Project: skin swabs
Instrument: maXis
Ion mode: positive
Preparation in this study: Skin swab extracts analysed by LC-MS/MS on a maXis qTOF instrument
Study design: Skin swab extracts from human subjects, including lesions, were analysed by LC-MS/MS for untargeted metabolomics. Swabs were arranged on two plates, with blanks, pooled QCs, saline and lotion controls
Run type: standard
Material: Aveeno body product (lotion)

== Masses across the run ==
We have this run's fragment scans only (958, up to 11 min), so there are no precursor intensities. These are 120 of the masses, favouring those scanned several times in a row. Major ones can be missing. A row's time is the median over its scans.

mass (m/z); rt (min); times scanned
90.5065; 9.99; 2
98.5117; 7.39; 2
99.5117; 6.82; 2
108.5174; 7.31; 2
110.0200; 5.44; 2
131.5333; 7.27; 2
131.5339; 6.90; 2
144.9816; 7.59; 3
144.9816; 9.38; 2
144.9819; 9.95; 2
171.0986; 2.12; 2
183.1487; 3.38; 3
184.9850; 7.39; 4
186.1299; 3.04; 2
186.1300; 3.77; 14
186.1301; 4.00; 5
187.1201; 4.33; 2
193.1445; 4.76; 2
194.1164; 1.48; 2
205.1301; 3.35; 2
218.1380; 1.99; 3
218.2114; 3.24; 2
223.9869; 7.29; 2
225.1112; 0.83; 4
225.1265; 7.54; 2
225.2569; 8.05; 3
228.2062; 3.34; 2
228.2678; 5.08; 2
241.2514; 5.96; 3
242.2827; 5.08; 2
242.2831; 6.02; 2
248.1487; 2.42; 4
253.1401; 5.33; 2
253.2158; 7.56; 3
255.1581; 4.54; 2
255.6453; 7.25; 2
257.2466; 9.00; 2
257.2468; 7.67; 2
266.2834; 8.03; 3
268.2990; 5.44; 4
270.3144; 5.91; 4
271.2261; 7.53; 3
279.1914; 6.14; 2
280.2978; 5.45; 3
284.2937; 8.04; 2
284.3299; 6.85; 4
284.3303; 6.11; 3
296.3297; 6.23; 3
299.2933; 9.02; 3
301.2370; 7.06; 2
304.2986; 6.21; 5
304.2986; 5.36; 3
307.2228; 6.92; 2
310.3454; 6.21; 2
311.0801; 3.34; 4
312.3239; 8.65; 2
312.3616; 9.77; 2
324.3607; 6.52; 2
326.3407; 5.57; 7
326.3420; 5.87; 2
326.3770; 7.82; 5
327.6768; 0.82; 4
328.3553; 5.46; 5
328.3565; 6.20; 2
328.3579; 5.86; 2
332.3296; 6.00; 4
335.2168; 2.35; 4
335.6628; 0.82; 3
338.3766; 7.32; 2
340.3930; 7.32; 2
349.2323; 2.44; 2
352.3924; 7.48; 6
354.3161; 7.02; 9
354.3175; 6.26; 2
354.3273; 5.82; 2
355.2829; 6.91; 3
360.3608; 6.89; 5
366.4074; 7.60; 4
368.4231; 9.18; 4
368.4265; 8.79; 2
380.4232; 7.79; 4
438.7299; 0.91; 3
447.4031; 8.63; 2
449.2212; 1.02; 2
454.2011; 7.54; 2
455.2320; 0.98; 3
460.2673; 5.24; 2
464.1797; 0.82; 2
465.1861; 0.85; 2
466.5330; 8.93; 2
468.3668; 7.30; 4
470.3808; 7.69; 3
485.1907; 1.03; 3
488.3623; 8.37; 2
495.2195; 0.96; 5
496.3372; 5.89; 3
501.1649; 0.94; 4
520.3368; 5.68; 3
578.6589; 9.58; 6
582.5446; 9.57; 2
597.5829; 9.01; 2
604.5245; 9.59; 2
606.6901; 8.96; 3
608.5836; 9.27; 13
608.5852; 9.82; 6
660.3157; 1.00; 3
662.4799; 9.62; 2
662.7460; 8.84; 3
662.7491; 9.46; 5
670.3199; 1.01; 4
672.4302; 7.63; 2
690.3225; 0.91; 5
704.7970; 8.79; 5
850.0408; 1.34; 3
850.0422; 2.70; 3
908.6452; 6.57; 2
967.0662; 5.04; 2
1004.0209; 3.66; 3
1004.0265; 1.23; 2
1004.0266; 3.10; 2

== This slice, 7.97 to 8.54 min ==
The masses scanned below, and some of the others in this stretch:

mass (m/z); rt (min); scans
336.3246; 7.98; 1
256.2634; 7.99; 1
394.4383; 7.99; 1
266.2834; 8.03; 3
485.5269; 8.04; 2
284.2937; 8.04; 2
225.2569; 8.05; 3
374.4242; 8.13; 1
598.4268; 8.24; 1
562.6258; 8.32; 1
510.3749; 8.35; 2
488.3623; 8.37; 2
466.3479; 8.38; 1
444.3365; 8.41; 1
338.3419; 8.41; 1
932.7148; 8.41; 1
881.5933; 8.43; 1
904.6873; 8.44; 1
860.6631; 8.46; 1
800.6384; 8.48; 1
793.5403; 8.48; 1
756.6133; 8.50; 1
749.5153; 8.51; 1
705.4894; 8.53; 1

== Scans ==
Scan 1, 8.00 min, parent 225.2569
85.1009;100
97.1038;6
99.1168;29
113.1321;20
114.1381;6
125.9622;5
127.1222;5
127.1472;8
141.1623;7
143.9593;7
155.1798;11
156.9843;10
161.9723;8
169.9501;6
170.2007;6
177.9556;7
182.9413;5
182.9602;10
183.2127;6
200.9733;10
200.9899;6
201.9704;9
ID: Composition C16H33+; not identified further. This scan alone may not settle the call.
Peak formulas, by exact mass:
  155.1798: C11H23+
  141.1623: C10H21+
  127.1472: C9H19+
  113.1321: C8H17+
  99.1168: C7H15+
  85.1009: C6H13+

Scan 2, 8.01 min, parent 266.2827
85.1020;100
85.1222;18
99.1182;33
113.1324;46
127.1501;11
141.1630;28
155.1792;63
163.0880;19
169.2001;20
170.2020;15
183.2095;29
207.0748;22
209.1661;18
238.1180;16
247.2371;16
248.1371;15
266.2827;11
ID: Composition C18H36N+; not identified further. Another ion of the same compound would help confirm this.
Peak formulas, by exact mass:
  266.2827: C18H36N+ (precursor)
  183.2095: C13H27+
  155.1792: C11H23+
  141.1630: C10H21+
  113.1324: C8H17+
  99.1182: C7H15+
  85.1020: C6H13+

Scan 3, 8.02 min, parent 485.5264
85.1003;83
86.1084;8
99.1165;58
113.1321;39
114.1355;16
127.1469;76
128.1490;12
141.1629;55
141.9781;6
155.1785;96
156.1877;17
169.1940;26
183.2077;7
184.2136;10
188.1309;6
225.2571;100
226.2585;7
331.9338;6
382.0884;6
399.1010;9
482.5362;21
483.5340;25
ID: Low-mass fragments fit 169.1940 C12H25+, 155.1785 C11H23+, 141.1629 C10H21+, 127.1469 C9H19+, 113.1321 C8H17+, 99.1165 C7H15+, 85.1003 C6H13+.

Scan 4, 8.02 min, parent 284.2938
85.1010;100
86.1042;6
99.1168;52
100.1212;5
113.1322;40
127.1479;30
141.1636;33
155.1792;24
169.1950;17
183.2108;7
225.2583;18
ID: Composition C18H38NO+; not identified further.
Peak formulas, by exact mass:
  225.2583: C16H33+
  183.2108: C13H27+
  169.1950: C12H25+
  155.1792: C11H23+
  141.1636: C10H21+
  127.1479: C9H19+
  113.1322: C8H17+
  99.1168: C7H15+
  85.1010: C6H13+

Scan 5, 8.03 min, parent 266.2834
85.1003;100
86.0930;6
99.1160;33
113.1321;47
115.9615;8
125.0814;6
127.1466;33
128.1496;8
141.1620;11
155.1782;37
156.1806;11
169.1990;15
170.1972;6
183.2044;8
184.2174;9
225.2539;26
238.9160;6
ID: Composition C18H36N+; not identified further. Another ion of the same compound would help confirm this.
Peak formulas, by exact mass:
  155.1782: C11H23+
  141.1620: C10H21+
  127.1466: C9H19+
  113.1321: C8H17+
  99.1160: C7H15+
  85.1003: C6H13+

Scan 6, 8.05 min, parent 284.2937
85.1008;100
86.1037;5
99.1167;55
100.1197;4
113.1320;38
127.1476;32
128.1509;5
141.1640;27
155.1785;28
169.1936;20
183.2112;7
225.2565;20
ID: Composition C18H38NO+; not identified further.
Peak formulas, by exact mass:
  225.2565: C16H33+
  183.2112: C13H27+
  169.1936: C12H25+
  155.1785: C11H23+
  141.1640: C10H21+
  127.1476: C9H19+
  113.1320: C8H17+
  99.1167: C7H15+
  85.1008: C6H13+

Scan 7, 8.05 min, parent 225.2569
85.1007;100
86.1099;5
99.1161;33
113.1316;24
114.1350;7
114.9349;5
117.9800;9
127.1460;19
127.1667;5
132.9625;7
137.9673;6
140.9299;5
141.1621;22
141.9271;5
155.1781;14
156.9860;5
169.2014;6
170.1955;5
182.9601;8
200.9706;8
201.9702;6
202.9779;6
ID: Composition C16H33+; not identified further. This scan alone may not settle the call.
Peak formulas, by exact mass:
  155.1781: C11H23+
  141.1621: C10H21+
  113.1316: C8H17+
  99.1161: C7H15+
  85.1007: C6H13+

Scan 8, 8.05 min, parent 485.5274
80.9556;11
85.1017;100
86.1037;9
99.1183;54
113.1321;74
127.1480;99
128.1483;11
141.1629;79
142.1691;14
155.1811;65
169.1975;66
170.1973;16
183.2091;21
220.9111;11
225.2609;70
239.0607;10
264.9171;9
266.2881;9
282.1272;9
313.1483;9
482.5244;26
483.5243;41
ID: Low-mass fragments fit 155.1811 C11H23+, 141.1629 C10H21+, 127.1480 C9H19+, 113.1321 C8H17+, 99.1183 C7H15+, 85.1017 C6H13+.

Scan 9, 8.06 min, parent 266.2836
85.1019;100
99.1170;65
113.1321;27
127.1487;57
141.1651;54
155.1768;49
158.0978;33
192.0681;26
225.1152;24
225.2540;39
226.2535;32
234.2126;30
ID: Composition C18H36N+; not identified further.
Peak formulas, by exact mass:
  226.2535: C15H32N+
  141.1651: C10H21+
  127.1487: C9H19+
  113.1321: C8H17+
  99.1170: C7H15+
  85.1019: C6H13+

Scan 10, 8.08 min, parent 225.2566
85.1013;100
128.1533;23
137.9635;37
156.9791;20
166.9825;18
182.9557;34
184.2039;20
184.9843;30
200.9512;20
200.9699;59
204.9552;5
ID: Composition C16H33+; not identified further. This scan alone may not settle the call. Much of the strong signal is not assigned to this ion.

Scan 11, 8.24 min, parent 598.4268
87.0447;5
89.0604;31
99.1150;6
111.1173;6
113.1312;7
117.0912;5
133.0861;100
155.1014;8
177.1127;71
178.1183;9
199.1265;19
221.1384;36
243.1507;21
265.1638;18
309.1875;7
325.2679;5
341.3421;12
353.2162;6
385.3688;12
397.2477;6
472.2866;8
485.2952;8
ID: Low-mass fragments fit 113.1312 C8H17+, 111.1173 C8H15+, 99.1150 C7H15+, 89.0604 C4H9O2+, 87.0447 C4H7O2+. Often a marker: 89.0604 (polyethylene glycol unit); isomers are possible.

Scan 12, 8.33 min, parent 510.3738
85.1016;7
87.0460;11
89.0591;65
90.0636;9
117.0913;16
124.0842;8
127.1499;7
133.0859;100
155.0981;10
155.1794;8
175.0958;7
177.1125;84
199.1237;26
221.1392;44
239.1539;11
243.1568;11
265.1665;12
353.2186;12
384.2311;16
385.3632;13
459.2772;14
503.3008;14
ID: Low-mass fragments fit 155.1794 C11H23+, 89.0591 C4H9O2+, 85.1016 C6H13+. Often a marker: 89.0591 (polyethylene glycol unit); isomers are possible.

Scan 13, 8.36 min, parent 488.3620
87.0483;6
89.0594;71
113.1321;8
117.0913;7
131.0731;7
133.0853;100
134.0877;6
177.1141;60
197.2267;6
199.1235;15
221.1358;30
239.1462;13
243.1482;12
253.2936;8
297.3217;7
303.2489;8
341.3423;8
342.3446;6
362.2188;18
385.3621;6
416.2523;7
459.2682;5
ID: Low-mass fragments fit 113.1321 C8H17+, 89.0594 C4H9O2+. Often a marker: 89.0594 (polyethylene glycol unit); isomers are possible.

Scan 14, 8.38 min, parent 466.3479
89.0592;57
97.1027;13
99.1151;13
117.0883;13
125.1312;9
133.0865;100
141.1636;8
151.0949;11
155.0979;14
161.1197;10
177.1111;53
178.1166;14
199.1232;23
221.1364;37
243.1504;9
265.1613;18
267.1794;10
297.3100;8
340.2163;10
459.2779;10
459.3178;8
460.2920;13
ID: Low-mass fragments fit 141.1636 C10H21+, 125.1312 C9H17+, 99.1151 C7H15+, 97.1027 C7H13+, 89.0592 C4H9O2+. Often a marker: 89.0592 (polyethylene glycol unit); isomers are possible.

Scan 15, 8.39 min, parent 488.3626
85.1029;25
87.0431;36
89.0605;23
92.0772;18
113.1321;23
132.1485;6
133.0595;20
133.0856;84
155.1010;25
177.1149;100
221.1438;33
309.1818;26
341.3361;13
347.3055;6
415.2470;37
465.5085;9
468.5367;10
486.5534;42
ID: Low-mass fragments fit 132.1485 C6H18N3+, 113.1321 C8H17+, 89.0605 C4H9O2+, 87.0431 C4H7O2+, 85.1029 C6H13+. Often a marker: 89.0605 (polyethylene glycol unit); isomers are possible.

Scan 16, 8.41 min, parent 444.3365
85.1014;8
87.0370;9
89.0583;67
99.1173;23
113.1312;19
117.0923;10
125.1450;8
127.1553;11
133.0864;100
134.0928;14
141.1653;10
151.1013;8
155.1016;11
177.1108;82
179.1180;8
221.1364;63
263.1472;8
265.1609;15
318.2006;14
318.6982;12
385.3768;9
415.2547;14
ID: Low-mass fragments fit 141.1653 C10H21+, 113.1312 C8H17+, 99.1173 C7H15+, 89.0583 C4H9O2+, 85.1014 C6H13+. Often a marker: 89.0583 (polyethylene glycol unit); isomers are possible. Formula candidates: C24H46NO6+, score 0.13.

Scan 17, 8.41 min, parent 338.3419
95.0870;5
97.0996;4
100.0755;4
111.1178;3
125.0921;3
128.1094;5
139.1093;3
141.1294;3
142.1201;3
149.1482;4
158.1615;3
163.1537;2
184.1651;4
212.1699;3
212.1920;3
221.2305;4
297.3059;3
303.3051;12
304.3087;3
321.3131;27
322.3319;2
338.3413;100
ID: Tentatively the lipid FA 22:1 amide (C22H43NO, [M+H]+).
Peak formulas, by exact mass:
  338.3413: C22H44NO+ (precursor)
  321.3131: C22H41O+
  303.3051: C22H39+
  111.1178: C8H15+
  100.0755: C5H10NO+
  97.0996: C7H13+
  95.0870: C7H11+

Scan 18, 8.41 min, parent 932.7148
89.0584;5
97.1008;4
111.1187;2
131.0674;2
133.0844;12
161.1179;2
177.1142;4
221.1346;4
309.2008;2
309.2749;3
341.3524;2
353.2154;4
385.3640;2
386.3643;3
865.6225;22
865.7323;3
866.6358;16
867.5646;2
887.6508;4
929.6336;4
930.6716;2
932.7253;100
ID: Neutral losses: C2H7N to 887.6508. Low-mass fragments fit 97.1008 C7H13+, 89.0584 C4H9O2+. Often a marker: 89.0584 (polyethylene glycol unit); isomers are possible.

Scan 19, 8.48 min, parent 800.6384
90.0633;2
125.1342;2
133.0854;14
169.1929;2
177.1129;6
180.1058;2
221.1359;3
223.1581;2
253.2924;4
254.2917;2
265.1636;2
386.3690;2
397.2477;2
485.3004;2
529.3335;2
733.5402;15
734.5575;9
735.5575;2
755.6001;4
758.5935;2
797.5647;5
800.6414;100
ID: Neutral losses: C3H6 to 758.5935. Low-mass fragments fit 169.1929 C12H25+, 125.1342 C9H17+.

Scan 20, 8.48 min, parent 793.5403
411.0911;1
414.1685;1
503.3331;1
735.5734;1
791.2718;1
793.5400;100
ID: Best ion formula, uncertain: C40H82KO12+. Another ion of the same compound would help confirm this.

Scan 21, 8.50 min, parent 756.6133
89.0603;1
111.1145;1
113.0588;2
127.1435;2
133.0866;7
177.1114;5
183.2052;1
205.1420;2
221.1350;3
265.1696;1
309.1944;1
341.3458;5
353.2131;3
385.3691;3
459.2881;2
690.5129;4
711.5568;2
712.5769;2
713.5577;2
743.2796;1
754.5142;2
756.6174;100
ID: Neutral losses: C2H7N to 711.5568. Low-mass fragments fit 89.0603 C4H9O2+. Often a marker: 89.0603 (polyethylene glycol unit); isomers are possible.

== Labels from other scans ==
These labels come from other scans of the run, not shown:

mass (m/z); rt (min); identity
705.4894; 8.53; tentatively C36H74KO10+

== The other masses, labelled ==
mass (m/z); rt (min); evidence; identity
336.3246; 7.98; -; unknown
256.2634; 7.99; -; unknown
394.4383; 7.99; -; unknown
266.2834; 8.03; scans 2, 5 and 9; probably C18H36N+
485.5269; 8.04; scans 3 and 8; unknown
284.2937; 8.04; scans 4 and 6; C18H38NO+
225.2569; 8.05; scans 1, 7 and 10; probably C16H33+
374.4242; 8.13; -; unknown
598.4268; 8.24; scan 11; unknown
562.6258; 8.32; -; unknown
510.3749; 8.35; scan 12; unknown
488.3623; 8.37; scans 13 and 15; unknown
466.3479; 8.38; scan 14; unknown
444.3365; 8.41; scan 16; unknown
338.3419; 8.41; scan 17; tentatively FA 22:1 amide, C22H43NO [M+H]+, usually a lab contaminant
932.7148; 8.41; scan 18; unknown
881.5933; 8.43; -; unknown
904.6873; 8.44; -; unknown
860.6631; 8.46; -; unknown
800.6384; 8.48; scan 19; unknown
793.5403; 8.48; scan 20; tentatively C40H82KO12+
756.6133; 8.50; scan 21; unknown
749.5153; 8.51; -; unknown